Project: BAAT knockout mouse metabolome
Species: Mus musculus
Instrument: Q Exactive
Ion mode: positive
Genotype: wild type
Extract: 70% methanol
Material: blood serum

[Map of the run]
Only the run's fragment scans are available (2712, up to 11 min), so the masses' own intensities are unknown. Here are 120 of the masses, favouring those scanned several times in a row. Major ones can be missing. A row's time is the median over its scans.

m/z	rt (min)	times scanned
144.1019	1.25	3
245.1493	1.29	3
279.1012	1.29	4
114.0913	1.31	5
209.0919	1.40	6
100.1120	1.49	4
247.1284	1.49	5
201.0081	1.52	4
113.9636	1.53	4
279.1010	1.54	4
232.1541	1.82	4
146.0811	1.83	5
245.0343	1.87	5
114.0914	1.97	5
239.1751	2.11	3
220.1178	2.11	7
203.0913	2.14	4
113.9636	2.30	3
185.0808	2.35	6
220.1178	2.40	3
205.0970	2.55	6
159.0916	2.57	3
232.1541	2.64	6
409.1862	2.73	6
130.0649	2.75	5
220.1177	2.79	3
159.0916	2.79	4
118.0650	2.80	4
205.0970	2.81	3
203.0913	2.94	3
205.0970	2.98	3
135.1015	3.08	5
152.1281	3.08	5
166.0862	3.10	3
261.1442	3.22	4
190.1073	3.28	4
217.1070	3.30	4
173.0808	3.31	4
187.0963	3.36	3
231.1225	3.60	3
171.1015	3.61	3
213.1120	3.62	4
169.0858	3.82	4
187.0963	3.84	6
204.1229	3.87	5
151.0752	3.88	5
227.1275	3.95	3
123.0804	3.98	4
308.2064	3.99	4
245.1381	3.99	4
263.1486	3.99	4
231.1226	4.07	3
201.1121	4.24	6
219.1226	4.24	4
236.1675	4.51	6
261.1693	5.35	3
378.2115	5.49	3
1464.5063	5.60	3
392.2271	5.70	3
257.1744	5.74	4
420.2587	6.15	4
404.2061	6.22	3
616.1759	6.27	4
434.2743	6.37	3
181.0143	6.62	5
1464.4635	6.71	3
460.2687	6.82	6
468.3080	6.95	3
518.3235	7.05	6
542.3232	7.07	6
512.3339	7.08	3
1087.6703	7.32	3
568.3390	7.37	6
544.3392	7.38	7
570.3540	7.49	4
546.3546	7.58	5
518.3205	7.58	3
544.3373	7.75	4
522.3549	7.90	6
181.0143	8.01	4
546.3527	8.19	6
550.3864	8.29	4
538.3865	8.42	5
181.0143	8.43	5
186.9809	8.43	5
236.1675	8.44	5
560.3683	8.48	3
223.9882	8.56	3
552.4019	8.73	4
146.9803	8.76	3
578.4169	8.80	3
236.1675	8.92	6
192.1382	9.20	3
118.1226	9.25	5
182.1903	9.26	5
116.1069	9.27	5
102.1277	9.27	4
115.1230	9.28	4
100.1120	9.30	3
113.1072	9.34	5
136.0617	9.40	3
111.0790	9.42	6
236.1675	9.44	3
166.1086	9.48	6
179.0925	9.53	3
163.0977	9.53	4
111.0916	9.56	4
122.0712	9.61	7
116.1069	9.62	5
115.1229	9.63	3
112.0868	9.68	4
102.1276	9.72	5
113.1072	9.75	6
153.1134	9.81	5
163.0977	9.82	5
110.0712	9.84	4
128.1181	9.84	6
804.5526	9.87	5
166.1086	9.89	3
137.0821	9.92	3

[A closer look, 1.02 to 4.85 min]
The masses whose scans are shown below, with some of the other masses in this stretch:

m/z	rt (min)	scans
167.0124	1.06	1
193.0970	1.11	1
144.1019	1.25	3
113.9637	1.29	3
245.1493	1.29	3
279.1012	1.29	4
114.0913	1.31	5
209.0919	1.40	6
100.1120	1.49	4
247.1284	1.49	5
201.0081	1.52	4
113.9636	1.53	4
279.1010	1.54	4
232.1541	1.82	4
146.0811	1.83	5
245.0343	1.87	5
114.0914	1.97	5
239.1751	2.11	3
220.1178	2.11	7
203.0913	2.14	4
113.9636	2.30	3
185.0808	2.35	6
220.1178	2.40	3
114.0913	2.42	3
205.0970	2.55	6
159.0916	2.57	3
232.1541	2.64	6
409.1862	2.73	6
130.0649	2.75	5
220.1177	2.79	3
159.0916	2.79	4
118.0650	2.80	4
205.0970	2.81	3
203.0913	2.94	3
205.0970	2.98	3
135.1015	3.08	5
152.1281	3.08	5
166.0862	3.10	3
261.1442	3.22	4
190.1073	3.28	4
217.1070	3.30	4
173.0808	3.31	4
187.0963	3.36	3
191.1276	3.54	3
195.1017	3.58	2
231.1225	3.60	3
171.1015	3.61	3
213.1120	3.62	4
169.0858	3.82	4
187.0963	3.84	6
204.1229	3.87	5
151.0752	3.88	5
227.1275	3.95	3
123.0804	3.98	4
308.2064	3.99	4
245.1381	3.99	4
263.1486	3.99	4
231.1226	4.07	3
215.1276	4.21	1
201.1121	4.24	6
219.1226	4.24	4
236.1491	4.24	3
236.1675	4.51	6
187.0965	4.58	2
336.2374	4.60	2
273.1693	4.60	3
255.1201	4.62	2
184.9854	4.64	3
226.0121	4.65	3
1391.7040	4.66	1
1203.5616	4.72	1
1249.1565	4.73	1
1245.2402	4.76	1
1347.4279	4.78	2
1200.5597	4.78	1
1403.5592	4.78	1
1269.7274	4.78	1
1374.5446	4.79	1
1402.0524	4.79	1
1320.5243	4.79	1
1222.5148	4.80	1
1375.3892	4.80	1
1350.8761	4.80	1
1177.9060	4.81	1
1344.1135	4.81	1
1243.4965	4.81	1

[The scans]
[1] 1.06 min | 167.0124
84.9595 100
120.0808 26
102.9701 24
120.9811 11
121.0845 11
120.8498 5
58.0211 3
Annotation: Likely calcium adduct ion: CaC5H7N2O2+. Confidence 0.86.

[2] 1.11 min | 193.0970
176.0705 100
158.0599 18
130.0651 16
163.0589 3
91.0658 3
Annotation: The ion is C10H13N2O2+. Confidence 0.99.
Candidates for C10H12N2O2 [M+H]+, with the chance of each: 0.11 5,6-Dihydroxytryptamine, NCCc1c[nH]c2cc(O)c(O)cc12; 0.89 none of these
Fragment ions: m/z 176.0705 C10H10NO2+ loss of NH3; m/z 158.0599 C10H8NO+ loss of H2O + NH3; m/z 130.0651 C9H8N+ loss of CH5NO2

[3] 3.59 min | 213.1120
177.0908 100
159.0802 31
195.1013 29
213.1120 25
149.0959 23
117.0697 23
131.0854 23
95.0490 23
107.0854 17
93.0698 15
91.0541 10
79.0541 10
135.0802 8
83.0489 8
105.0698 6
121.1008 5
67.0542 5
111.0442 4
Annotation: Level 3: related to the [M+H]+ ion of 5,8-Dihydroxy-3,5,8-trimethyl-4a,5,6,7,7a,8,9,9a-octahydroazuleno[6,5-b]furan-2(4H)-one, CC1=C2CC3C(CCC3(C)O)C(C)(O)CC2OC1=O, with -C4H6 (-54.0470 Da). Ion C11H17O4+, neutral C11H16O4. The scaffold is a hypothesis.
Fragment ions: m/z 213.1120 C11H17O4+ (precursor); m/z 195.1013 C11H15O3+ loss of H2O; m/z 177.0908 C11H13O2+ loss of 2 H2O; m/z 159.0802 C11H11O+ loss of 3 H2O; m/z 149.0959 C10H13O+ loss of CH2O2 + H2O; m/z 135.0802 C9H11O+ loss of C2H6O3; m/z 131.0854 C10H11+; m/z 121.1008 C9H13+ loss of C2H4O4; m/z 117.0697 C9H9+; m/z 107.0854 C8H11+ loss of C3H6O4; m/z 105.0698 C8H9+ loss of C3H8O4; m/z 93.0698 C7H9+ loss of C4H8O4; m/z 91.0541 C7H7+ loss of C4H10O4; m/z 79.0541 C6H7+ loss of C5H10O4; m/z 67.0542 C5H7+ loss of C6H10O4

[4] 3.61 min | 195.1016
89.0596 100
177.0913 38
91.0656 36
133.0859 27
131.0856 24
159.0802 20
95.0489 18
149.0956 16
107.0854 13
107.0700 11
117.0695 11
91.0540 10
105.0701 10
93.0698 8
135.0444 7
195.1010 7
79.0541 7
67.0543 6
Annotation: Appears at about the same time as scan 3, and the two masses fit one molecule, C11H16O4, as [M+H]+ there and [M+H-H2O]+ here. That would make the ion C11H15O3+.
Fragment ions: m/z 195.1010 C11H15O3+ (precursor); m/z 177.0913 C11H13O2+ loss of H2O; m/z 159.0802 C11H11O+ loss of 2 H2O; m/z 149.0956 C10H13O+ loss of CH2O2; m/z 135.0444 C8H7O2+ loss of C3H8O; m/z 131.0856 C10H11+ loss of CH2O2 + H2O; m/z 117.0695 C9H9+ loss of C2H6O3; m/z 107.0854 C8H11+ loss of C3H4O3; m/z 107.0700 C4H11O3+ loss of C7H4; m/z 105.0701 C8H9+ loss of C3H6O3; m/z 95.0489 C6H7O+ loss of C5H8O2; m/z 91.0540 C7H7+ loss of C4H8O3; m/z 79.0541 C6H7+ loss of C5H8O3; m/z 67.0543 C5H7+ loss of C6H8O3

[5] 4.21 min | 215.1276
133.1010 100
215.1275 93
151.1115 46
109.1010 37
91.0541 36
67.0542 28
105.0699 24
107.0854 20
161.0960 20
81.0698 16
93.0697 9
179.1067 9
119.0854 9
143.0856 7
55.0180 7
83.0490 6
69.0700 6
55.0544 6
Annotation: Tentative: 2-Undecenedioic acid (C11H18O4, [M+H]+), O=C(O)C=CCCCCCCCC(=O)O, or a close isomer. In shorthand, FA 11:2;O2. Belongs to Lipids and lipid-like molecules > Fatty Acyls.
Fragment ions: m/z 215.1275 C11H19O4+ (precursor); m/z 151.1115 C10H15O+ loss of CH2O2 + H2O; m/z 133.1010 C10H13+; m/z 109.1010 C8H13+ loss of C3H6O4; m/z 107.0854 C8H11+ loss of C3H8O4; m/z 105.0699 C8H9+; m/z 93.0697 C7H9+ loss of C4H10O4; m/z 91.0541 C7H7+; m/z 83.0490 C5H7O+ loss of C6H12O3; m/z 81.0698 C6H9+ loss of C5H10O4

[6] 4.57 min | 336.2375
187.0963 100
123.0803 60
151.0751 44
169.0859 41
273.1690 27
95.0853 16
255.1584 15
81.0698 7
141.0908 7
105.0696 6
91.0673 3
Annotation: Ion C16H34NO6+, likely [M+NH4]+ of C16H30O6; structure open. Confidence 0.86.
Fragment ions: m/z 273.1690 C14H25O5+; m/z 255.1584 C14H23O4+; m/z 169.0859 C9H13O3+; m/z 151.0751 C9H11O2+; m/z 141.0908 C8H13O2+; m/z 123.0803 C8H11O+; m/z 105.0696 C8H9+; m/z 95.0853 C7H11+; m/z 81.0698 C6H9+

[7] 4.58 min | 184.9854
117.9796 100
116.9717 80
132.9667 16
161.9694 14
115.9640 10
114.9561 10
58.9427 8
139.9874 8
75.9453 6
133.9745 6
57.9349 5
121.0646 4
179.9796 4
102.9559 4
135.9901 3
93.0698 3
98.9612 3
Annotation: Reads as inorganic or metal-containing ion. Confidence 0.80.

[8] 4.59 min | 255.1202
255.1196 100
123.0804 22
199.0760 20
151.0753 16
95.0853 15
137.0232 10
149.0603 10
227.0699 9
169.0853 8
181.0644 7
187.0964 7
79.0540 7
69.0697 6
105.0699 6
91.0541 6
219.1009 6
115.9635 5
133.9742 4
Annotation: [M+Na]+ of C11H20O5; a weak lead is 8-(3-hydroxypropoxy)-8-oxooctanoic acid, O=C(O)CCCCCCC(=O)OCCCO or something close to it. This ion alone may not settle the call. Confidence 0.52.
Fragment ions: m/z 255.1196 C11H20NaO5+ (precursor); m/z 187.0964 C9H15O4+ loss of C2H5NaO; m/z 169.0853 C9H13O3+; m/z 151.0753 C9H11O2+; m/z 149.0603 C9H9O2+; m/z 123.0804 C8H11O+; m/z 105.0699 C8H9+; m/z 95.0853 C7H11+ loss of C4H9NaO5; m/z 91.0541 C7H7+; m/z 79.0540 C6H7+; m/z 69.0697 C5H9+ loss of C6H11NaO5

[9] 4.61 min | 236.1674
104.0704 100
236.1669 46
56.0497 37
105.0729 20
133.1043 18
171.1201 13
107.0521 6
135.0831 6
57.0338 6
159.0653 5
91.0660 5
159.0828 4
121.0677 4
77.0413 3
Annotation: Candidate ion formulas, none certain: C11H26NO2S+, score 0.75. If right, neutral C11H25NO2S, [M+H]+. Under C11H26NO2S+: assigned product ions: 171.1201 C10H19S+, 135.0831 C6H15OS+, 133.1043 C7H17S+, 107.0521 C4H11OS+, 104.0704 C4H10NO2+, 57.0338 C3H5O+, 56.0497 C3H6N+. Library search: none.

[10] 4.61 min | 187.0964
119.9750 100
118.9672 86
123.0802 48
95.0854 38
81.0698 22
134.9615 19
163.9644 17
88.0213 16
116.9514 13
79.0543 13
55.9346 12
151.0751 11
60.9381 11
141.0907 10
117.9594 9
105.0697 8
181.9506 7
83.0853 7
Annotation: Ion C9H15O4+, likely [M+H]+ of C9H14O4; structure open. Some main peaks are unassigned, so the spectrum may be mixed.

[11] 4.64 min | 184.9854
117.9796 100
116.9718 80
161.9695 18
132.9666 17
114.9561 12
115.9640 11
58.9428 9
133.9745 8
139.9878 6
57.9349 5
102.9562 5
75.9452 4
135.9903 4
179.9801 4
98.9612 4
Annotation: Reads as inorganic or metal-containing ion. Confidence 0.80.

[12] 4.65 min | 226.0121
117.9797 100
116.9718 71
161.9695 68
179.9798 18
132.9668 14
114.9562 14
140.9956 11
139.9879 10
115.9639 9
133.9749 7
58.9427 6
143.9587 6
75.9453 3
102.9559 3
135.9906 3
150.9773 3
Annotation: Reads as inorganic or metal-containing ion. Confidence 0.80.

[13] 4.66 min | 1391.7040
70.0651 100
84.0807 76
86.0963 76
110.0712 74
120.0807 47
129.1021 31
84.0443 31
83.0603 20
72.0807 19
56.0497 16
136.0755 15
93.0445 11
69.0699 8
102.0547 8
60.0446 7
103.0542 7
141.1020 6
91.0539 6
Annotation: Small ions: 141.1020 C7H13N2O+, 136.0755 C8H10NO+, 129.1021 C6H13N2O+, 120.0807 C8H10N+, 110.0712 C5H8N3+, 103.0542 C8H7+, 102.0547 C4H8NO2+, 93.0445 C5H5N2+, 91.0539 C7H7+, 86.0963 C5H12N+, 84.0807 C5H10N+, 84.0443 C4H6NO+, 83.0603 C4H7N2+, 72.0807 C4H10N+, 70.0651 C4H8N+, 69.0699 C5H9+, 60.0446 C2H6NO+, 56.0497 C3H6N+. Often a marker: 136.0755 (tyrosine immonium), 120.0807 (phenylalanine immonium), 110.0712 (histidine immonium); isomers are possible. No formula scored well. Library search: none.

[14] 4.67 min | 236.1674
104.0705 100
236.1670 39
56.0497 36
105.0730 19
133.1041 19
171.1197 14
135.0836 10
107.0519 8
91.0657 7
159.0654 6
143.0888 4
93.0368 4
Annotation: Candidate ion formulas, none certain: C11H26NO2S+, score 0.83. If right, neutral C11H25NO2S, [M+H]+. Under C11H26NO2S+: fragments: 171.1197 C10H19S+, 143.0888 C8H15S+, 135.0836 C6H15OS+, 133.1041 C7H17S+, 107.0519 C4H11OS+, 104.0705 C4H10NO2+, 56.0497 C3H6N+. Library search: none.

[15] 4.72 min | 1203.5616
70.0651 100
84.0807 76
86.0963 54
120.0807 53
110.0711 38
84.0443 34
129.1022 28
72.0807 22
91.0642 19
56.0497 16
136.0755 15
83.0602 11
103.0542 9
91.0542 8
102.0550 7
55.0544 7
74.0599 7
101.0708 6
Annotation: Small ions: 136.0755 C8H10NO+, 129.1022 C6H13N2O+, 120.0807 C8H10N+, 110.0711 C5H8N3+, 103.0542 C8H7+, 102.0550 C4H8NO2+, 101.0708 C4H9N2O+, 91.0542 C7H7+, 86.0963 C5H12N+, 84.0807 C5H10N+, 84.0443 C4H6NO+, 83.0602 C4H7N2+, 74.0599 C3H8NO+, 72.0807 C4H10N+, 70.0651 C4H8N+, 56.0497 C3H6N+, 55.0544 C4H7+. Often a marker: 136.0755 (tyrosine immonium), 120.0807 (phenylalanine immonium), 110.0711 (histidine immonium); isomers are possible. No formula scored well. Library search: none.

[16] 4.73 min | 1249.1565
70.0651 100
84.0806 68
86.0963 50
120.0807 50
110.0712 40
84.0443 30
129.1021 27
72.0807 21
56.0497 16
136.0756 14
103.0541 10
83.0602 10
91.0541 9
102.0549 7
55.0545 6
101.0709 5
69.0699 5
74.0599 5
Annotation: Small ions: 136.0756 C8H10NO+, 129.1021 C6H13N2O+, 120.0807 C8H10N+, 110.0712 C5H8N3+, 103.0541 C8H7+, 102.0549 C4H8NO2+, 101.0709 C4H9N2O+, 91.0541 C7H7+, 86.0963 C5H12N+, 84.0806 C5H10N+, 84.0443 C4H6NO+, 83.0602 C4H7N2+, 72.0807 C4H10N+, 70.0651 C4H8N+, 69.0699 C5H9+, 56.0497 C3H6N+, 55.0545 C4H7+. Often a marker: 120.0807 (phenylalanine immonium), 110.0712 (histidine immonium), 86.0963 (leucine or isoleucine immonium); isomers are possible. No formula scored well. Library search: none.

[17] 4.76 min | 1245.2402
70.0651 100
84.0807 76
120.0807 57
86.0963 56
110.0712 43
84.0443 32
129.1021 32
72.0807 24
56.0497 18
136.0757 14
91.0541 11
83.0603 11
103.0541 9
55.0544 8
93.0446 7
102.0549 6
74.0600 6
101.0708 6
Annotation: Small ions: 136.0757 C8H10NO+, 129.1021 C6H13N2O+, 120.0807 C8H10N+, 110.0712 C5H8N3+, 103.0541 C8H7+, 102.0549 C4H8NO2+, 101.0708 C4H9N2O+, 93.0446 C5H5N2+, 91.0541 C7H7+, 86.0963 C5H12N+, 84.0807 C5H10N+, 84.0443 C4H6NO+, 83.0603 C4H7N2+, 74.0600 C3H8NO+, 72.0807 C4H10N+, 70.0651 C4H8N+, 56.0497 C3H6N+, 55.0544 C4H7+. Often a marker: 120.0807 (phenylalanine immonium), 110.0712 (histidine immonium), 86.0963 (leucine or isoleucine immonium); isomers are possible. No formula scored well. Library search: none.

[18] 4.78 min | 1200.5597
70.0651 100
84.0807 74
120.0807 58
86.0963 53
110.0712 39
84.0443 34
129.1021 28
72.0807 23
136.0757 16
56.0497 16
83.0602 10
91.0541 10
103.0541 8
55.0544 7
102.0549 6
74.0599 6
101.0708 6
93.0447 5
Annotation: Small ions: 136.0757 C8H10NO+, 129.1021 C6H13N2O+, 120.0807 C8H10N+, 110.0712 C5H8N3+, 103.0541 C8H7+, 102.0549 C4H8NO2+, 101.0708 C4H9N2O+, 93.0447 C5H5N2+, 91.0541 C7H7+, 86.0963 C5H12N+, 84.0807 C5H10N+, 84.0443 C4H6NO+, 83.0602 C4H7N2+, 74.0599 C3H8NO+, 72.0807 C4H10N+, 70.0651 C4H8N+, 56.0497 C3H6N+, 55.0544 C4H7+. Often a marker: 136.0757 (tyrosine immonium), 120.0807 (phenylalanine immonium), 110.0712 (histidine immonium); isomers are possible. No formula scored well. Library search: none.

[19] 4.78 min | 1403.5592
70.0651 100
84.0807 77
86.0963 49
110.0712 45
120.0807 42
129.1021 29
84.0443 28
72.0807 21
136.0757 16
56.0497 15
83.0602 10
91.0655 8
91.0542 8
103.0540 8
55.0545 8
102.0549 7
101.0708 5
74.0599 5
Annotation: Small ions: 136.0757 C8H10NO+, 129.1021 C6H13N2O+, 120.0807 C8H10N+, 110.0712 C5H8N3+, 103.0540 C8H7+, 102.0549 C4H8NO2+, 101.0708 C4H9N2O+, 91.0542 C7H7+, 86.0963 C5H12N+, 84.0807 C5H10N+, 84.0443 C4H6NO+, 83.0602 C4H7N2+, 72.0807 C4H10N+, 70.0651 C4H8N+, 56.0497 C3H6N+, 55.0545 C4H7+. Often a marker: 136.0757 (tyrosine immonium), 120.0807 (phenylalanine immonium), 110.0712 (histidine immonium); isomers are possible. No formula scored well. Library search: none.

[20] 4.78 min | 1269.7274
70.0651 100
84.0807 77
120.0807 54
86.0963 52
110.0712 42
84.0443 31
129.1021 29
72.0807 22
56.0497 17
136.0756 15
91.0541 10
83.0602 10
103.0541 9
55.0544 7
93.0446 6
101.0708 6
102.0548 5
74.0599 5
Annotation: Small ions: 136.0756 C8H10NO+, 129.1021 C6H13N2O+, 120.0807 C8H10N+, 110.0712 C5H8N3+, 103.0541 C8H7+, 102.0548 C4H8NO2+, 101.0708 C4H9N2O+, 93.0446 C5H5N2+, 91.0541 C7H7+, 86.0963 C5H12N+, 84.0807 C5H10N+, 84.0443 C4H6NO+, 83.0602 C4H7N2+, 74.0599 C3H8NO+, 72.0807 C4H10N+, 70.0651 C4H8N+, 56.0497 C3H6N+, 55.0544 C4H7+. Often a marker: 136.0756 (tyrosine immonium), 120.0807 (phenylalanine immonium), 110.0712 (histidine immonium); isomers are possible. No formula scored well. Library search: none.

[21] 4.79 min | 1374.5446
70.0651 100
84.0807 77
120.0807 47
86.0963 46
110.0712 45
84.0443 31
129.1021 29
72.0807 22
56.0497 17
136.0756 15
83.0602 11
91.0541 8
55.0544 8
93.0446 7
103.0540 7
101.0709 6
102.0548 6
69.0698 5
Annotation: Small ions: 136.0756 C8H10NO+, 129.1021 C6H13N2O+, 120.0807 C8H10N+, 110.0712 C5H8N3+, 103.0540 C8H7+, 102.0548 C4H8NO2+, 101.0709 C4H9N2O+, 93.0446 C5H5N2+, 91.0541 C7H7+, 86.0963 C5H12N+, 84.0807 C5H10N+, 84.0443 C4H6NO+, 83.0602 C4H7N2+, 72.0807 C4H10N+, 70.0651 C4H8N+, 69.0698 C5H9+, 56.0497 C3H6N+, 55.0544 C4H7+. Often a marker: 120.0807 (phenylalanine immonium), 110.0712 (histidine immonium), 86.0963 (leucine or isoleucine immonium); isomers are possible. No formula scored well. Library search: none.

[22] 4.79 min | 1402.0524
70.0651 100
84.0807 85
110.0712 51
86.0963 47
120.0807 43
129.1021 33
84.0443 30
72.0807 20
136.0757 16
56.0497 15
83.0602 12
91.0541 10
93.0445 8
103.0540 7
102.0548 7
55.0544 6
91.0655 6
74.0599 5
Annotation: Small ions: 136.0757 C8H10NO+, 129.1021 C6H13N2O+, 120.0807 C8H10N+, 110.0712 C5H8N3+, 103.0540 C8H7+, 102.0548 C4H8NO2+, 93.0445 C5H5N2+, 91.0541 C7H7+, 86.0963 C5H12N+, 84.0807 C5H10N+, 84.0443 C4H6NO+, 83.0602 C4H7N2+, 74.0599 C3H8NO+, 72.0807 C4H10N+, 70.0651 C4H8N+, 56.0497 C3H6N+, 55.0544 C4H7+. Often a marker: 136.0757 (tyrosine immonium), 120.0807 (phenylalanine immonium), 110.0712 (histidine immonium); isomers are possible. No formula scored well. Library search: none.

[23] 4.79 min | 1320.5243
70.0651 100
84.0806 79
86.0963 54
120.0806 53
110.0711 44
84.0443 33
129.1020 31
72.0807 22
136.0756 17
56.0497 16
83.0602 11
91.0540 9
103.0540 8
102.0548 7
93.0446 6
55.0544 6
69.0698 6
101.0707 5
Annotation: Small ions: 136.0756 C8H10NO+, 129.1020 C6H13N2O+, 120.0806 C8H10N+, 110.0711 C5H8N3+, 103.0540 C8H7+, 102.0548 C4H8NO2+, 101.0707 C4H9N2O+, 93.0446 C5H5N2+, 91.0540 C7H7+, 86.0963 C5H12N+, 84.0806 C5H10N+, 84.0443 C4H6NO+, 83.0602 C4H7N2+, 72.0807 C4H10N+, 70.0651 C4H8N+, 69.0698 C5H9+, 56.0497 C3H6N+, 55.0544 C4H7+. Often a marker: 136.0756 (tyrosine immonium), 120.0806 (phenylalanine immonium), 110.0711 (histidine immonium); isomers are possible. No formula scored well. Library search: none.

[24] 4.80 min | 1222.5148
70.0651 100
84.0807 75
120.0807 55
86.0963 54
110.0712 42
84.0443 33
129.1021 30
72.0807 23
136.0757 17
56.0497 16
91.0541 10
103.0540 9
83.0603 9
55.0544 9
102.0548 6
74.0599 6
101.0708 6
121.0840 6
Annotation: Small ions: 136.0757 C8H10NO+, 129.1021 C6H13N2O+, 120.0807 C8H10N+, 110.0712 C5H8N3+, 103.0540 C8H7+, 102.0548 C4H8NO2+, 101.0708 C4H9N2O+, 91.0541 C7H7+, 86.0963 C5H12N+, 84.0807 C5H10N+, 84.0443 C4H6NO+, 83.0603 C4H7N2+, 74.0599 C3H8NO+, 72.0807 C4H10N+, 70.0651 C4H8N+, 56.0497 C3H6N+, 55.0544 C4H7+. Often a marker: 136.0757 (tyrosine immonium), 120.0807 (phenylalanine immonium), 110.0712 (histidine immonium); isomers are possible. No formula scored well. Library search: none.

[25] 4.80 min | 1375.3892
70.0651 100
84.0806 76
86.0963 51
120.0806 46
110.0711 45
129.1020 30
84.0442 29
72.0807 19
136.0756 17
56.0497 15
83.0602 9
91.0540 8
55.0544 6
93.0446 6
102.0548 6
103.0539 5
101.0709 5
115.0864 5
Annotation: Small ions: 136.0756 C8H10NO+, 129.1020 C6H13N2O+, 120.0806 C8H10N+, 110.0711 C5H8N3+, 103.0539 C8H7+, 102.0548 C4H8NO2+, 101.0709 C4H9N2O+, 93.0446 C5H5N2+, 91.0540 C7H7+, 86.0963 C5H12N+, 84.0806 C5H10N+, 84.0442 C4H6NO+, 83.0602 C4H7N2+, 72.0807 C4H10N+, 70.0651 C4H8N+, 56.0497 C3H6N+, 55.0544 C4H7+. Often a marker: 136.0756 (tyrosine immonium), 120.0806 (phenylalanine immonium), 110.0711 (histidine immonium); isomers are possible. No formula scored well. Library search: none.

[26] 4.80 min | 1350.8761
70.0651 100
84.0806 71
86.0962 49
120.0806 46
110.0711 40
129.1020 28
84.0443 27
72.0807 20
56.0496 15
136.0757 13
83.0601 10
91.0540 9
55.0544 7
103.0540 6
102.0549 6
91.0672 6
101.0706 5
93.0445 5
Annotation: Small ions: 136.0757 C8H10NO+, 129.1020 C6H13N2O+, 120.0806 C8H10N+, 110.0711 C5H8N3+, 103.0540 C8H7+, 102.0549 C4H8NO2+, 101.0706 C4H9N2O+, 93.0445 C5H5N2+, 91.0540 C7H7+, 86.0962 C5H12N+, 84.0806 C5H10N+, 84.0443 C4H6NO+, 83.0601 C4H7N2+, 72.0807 C4H10N+, 70.0651 C4H8N+, 56.0496 C3H6N+, 55.0544 C4H7+. Often a marker: 120.0806 (phenylalanine immonium), 110.0711 (histidine immonium), 86.0962 (leucine or isoleucine immonium); isomers are possible. No formula scored well. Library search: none.

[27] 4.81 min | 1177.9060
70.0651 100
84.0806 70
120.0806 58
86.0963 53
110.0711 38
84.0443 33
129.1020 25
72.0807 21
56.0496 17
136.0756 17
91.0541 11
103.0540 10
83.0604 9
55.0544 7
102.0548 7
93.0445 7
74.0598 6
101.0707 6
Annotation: Small ions: 136.0756 C8H10NO+, 129.1020 C6H13N2O+, 120.0806 C8H10N+, 110.0711 C5H8N3+, 103.0540 C8H7+, 102.0548 C4H8NO2+, 101.0707 C4H9N2O+, 93.0445 C5H5N2+, 91.0541 C7H7+, 86.0963 C5H12N+, 84.0806 C5H10N+, 84.0443 C4H6NO+, 83.0604 C4H7N2+, 74.0598 C3H8NO+, 72.0807 C4H10N+, 70.0651 C4H8N+, 56.0496 C3H6N+, 55.0544 C4H7+. Often a marker: 136.0756 (tyrosine immonium), 120.0806 (phenylalanine immonium), 110.0711 (histidine immonium); isomers are possible. No formula scored well. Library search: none.

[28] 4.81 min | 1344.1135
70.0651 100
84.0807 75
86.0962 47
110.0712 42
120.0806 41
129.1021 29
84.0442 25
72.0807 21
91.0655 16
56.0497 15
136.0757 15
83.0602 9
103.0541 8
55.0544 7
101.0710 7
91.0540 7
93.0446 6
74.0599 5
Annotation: Small ions: 136.0757 C8H10NO+, 129.1021 C6H13N2O+, 120.0806 C8H10N+, 110.0712 C5H8N3+, 103.0541 C8H7+, 101.0710 C4H9N2O+, 93.0446 C5H5N2+, 91.0540 C7H7+, 86.0962 C5H12N+, 84.0807 C5H10N+, 84.0442 C4H6NO+, 83.0602 C4H7N2+, 74.0599 C3H8NO+, 72.0807 C4H10N+, 70.0651 C4H8N+, 56.0497 C3H6N+, 55.0544 C4H7+. Often a marker: 136.0757 (tyrosine immonium), 120.0806 (phenylalanine immonium), 110.0712 (histidine immonium); isomers are possible. No formula scored well. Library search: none.

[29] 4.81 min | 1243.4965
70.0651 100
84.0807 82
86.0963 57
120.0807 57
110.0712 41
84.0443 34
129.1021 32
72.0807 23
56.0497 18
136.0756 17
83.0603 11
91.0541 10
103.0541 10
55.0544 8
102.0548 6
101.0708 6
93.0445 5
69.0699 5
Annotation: Small ions: 136.0756 C8H10NO+, 129.1021 C6H13N2O+, 120.0807 C8H10N+, 110.0712 C5H8N3+, 103.0541 C8H7+, 102.0548 C4H8NO2+, 101.0708 C4H9N2O+, 93.0445 C5H5N2+, 91.0541 C7H7+, 86.0963 C5H12N+, 84.0807 C5H10N+, 84.0443 C4H6NO+, 83.0603 C4H7N2+, 72.0807 C4H10N+, 70.0651 C4H8N+, 69.0699 C5H9+, 56.0497 C3H6N+, 55.0544 C4H7+. Often a marker: 136.0756 (tyrosine immonium), 120.0807 (phenylalanine immonium), 110.0712 (histidine immonium); isomers are possible. No formula scored well. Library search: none.

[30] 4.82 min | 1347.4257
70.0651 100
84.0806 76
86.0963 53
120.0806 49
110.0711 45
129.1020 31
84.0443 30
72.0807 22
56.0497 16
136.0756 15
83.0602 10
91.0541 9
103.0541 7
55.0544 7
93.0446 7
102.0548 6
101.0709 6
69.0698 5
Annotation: Small ions: 136.0756 C8H10NO+, 129.1020 C6H13N2O+, 120.0806 C8H10N+, 110.0711 C5H8N3+, 103.0541 C8H7+, 102.0548 C4H8NO2+, 101.0709 C4H9N2O+, 93.0446 C5H5N2+, 91.0541 C7H7+, 86.0963 C5H12N+, 84.0806 C5H10N+, 84.0443 C4H6NO+, 83.0602 C4H7N2+, 72.0807 C4H10N+, 70.0651 C4H8N+, 56.0497 C3H6N+, 55.0544 C4H7+. Often a marker: 136.0756 (tyrosine immonium), 120.0806 (phenylalanine immonium), 110.0711 (histidine immonium); isomers are possible. No formula scored well. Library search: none.

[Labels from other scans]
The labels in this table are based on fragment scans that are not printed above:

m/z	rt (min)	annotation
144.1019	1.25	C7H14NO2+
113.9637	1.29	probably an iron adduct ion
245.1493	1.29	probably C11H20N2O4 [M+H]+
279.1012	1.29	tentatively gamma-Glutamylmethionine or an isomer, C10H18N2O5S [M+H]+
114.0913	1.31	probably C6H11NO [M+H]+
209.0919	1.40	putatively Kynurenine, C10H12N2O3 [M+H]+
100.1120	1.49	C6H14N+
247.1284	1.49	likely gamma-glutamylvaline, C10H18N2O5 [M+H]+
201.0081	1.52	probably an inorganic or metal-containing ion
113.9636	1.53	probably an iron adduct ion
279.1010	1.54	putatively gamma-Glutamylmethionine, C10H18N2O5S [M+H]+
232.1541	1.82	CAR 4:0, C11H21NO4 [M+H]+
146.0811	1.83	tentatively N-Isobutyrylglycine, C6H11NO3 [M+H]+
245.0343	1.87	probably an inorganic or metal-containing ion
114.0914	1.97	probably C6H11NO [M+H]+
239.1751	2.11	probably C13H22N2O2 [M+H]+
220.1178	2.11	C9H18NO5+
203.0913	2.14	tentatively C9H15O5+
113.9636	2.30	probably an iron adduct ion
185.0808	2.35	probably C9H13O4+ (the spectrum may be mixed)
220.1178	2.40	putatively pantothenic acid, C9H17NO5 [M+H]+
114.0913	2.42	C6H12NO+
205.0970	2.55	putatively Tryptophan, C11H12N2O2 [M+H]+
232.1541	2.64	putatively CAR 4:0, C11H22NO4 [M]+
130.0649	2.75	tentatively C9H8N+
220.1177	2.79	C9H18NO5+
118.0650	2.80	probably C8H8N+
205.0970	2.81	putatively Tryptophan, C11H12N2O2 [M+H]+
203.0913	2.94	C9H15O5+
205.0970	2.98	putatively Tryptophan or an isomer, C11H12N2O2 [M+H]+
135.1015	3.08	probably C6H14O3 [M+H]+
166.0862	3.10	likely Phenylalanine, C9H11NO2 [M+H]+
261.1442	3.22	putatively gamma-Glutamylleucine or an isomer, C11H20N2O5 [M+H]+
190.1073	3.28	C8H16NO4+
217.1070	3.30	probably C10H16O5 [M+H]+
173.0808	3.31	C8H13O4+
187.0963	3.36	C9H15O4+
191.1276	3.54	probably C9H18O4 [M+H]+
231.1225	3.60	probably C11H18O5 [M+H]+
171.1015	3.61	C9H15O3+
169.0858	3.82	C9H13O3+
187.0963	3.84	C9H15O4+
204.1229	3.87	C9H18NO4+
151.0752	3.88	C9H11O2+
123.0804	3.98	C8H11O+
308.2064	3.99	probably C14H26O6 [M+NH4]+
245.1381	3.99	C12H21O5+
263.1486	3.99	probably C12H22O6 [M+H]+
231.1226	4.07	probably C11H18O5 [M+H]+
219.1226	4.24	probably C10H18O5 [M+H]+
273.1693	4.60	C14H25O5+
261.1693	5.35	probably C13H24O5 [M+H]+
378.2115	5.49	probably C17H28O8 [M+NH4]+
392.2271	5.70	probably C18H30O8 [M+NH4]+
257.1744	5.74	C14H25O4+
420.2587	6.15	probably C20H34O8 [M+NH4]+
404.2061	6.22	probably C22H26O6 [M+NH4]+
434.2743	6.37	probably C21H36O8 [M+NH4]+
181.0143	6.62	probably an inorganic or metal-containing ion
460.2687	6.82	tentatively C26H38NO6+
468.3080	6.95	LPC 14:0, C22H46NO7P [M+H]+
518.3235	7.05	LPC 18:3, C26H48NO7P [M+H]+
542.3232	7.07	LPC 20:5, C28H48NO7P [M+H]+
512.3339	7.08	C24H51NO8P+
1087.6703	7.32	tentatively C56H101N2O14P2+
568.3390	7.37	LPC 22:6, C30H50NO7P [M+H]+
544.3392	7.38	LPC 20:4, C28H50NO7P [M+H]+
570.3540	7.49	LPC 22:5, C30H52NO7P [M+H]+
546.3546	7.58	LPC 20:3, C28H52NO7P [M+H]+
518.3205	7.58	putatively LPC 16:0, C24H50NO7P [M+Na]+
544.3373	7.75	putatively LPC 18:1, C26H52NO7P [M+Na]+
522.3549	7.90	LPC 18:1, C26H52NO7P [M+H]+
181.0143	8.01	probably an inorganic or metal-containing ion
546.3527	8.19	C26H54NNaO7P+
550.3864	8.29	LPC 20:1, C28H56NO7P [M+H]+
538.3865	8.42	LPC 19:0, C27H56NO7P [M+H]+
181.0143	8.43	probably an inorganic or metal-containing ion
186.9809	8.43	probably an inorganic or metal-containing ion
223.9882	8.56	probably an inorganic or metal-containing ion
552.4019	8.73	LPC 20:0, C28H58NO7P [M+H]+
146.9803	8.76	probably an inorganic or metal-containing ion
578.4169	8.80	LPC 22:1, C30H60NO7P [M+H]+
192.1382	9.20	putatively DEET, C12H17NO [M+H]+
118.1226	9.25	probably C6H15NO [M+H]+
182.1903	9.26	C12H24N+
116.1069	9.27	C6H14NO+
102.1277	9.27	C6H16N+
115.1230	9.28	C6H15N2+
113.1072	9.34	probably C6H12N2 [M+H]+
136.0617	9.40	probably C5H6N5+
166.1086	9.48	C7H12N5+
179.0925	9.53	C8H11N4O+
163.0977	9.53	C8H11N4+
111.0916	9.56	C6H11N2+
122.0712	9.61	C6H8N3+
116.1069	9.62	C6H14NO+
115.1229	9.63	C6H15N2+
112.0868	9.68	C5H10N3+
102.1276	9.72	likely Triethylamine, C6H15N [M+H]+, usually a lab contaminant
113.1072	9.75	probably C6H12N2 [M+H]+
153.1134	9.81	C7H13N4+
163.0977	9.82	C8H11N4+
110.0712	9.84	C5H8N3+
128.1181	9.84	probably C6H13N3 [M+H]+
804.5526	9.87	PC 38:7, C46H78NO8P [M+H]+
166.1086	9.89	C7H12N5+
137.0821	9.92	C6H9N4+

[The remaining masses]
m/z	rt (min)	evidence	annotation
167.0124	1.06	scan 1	probably a calcium adduct ion
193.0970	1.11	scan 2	C10H13N2O2+
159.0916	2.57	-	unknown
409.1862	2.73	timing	probably [2M+H]+ of the molecule that gives 205.0970 (putatively Tryptophan)
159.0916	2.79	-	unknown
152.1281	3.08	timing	probably [M+NH4]+ of the molecule that gives 135.1015 (C6H14O3)
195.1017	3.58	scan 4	probably C11H14O3 [M+H]+
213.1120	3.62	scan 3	probably C11H16O4 [M+H]+
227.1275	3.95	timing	probably [M+H-2H2O]+ of the molecule that gives 263.1486 (C12H22O6)
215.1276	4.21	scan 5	tentatively 2-Undecenedioic acid or an isomer, C11H18O4 [M+H]+
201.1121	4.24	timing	probably [M+H-H2O]+ of the molecule that gives 219.1226 (C10H18O5)
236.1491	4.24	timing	probably [M+NH4]+ of the molecule that gives 219.1226 (C10H18O5)
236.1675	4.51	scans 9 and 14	unknown
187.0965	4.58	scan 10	probably C9H14O4 [M+H]+ (the spectrum may be mixed)
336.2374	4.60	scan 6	probably C16H30O6 [M+NH4]+
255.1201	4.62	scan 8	tentatively 8-(3-hydroxypropoxy)-8-oxooctanoic acid or an isomer, C11H20O5 [M+Na]+
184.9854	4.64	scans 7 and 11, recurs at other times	probably an inorganic or metal-containing ion (perhaps background, or a peak's tail)
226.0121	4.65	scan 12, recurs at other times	probably an inorganic or metal-containing ion (perhaps background, or a peak's tail)
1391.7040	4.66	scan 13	unknown
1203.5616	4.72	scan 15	unknown
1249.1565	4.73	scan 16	unknown
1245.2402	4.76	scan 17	unknown
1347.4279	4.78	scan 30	unknown
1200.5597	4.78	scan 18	unknown
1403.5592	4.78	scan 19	unknown
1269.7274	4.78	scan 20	unknown
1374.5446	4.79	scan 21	unknown
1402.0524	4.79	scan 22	unknown
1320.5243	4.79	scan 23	unknown
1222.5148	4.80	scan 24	unknown
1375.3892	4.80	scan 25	unknown
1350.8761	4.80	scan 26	unknown
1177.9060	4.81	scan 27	unknown
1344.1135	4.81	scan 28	unknown
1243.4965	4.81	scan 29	unknown
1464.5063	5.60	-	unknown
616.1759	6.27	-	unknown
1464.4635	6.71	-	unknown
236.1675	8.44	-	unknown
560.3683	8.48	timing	probably [M+Na]+ of the molecule that gives 538.3865 (LPC 19:0)
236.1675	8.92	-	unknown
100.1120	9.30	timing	probably [M+H-H2O]+ of the molecule that gives 118.1226 (C6H15NO)
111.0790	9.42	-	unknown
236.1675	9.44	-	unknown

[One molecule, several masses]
- At 2.81 min, 2 masses probably come from one molecule, putatively Tryptophan (C11H12N2O2): 205.0970 [M+H]+ and 409.1862 [2M+H]+.
- At 3.08 min, 2 masses probably come from one molecule, C6H14O3: 135.1015 [M+H]+ and 152.1281 [M+NH4]+.
- At 3.99 min, 2 masses probably come from one molecule, C12H22O6: 263.1486 [M+H]+ and 227.1275 [M+H-2H2O]+.
- At 4.24 min, 3 masses probably come from one molecule, C10H18O5: 219.1226 [M+H]+, 236.1491 [M+NH4]+ and 201.1121 [M+H-H2O]+.
- At 8.42 min, 2 masses probably come from one molecule, LPC 19:0 (C27H56NO7P): 538.3865 [M+H]+ and 560.3683 [M+Na]+.
- At 9.25 min, 2 masses probably come from one molecule, C6H15NO: 118.1226 [M+H]+ and 100.1120 [M+H-H2O]+.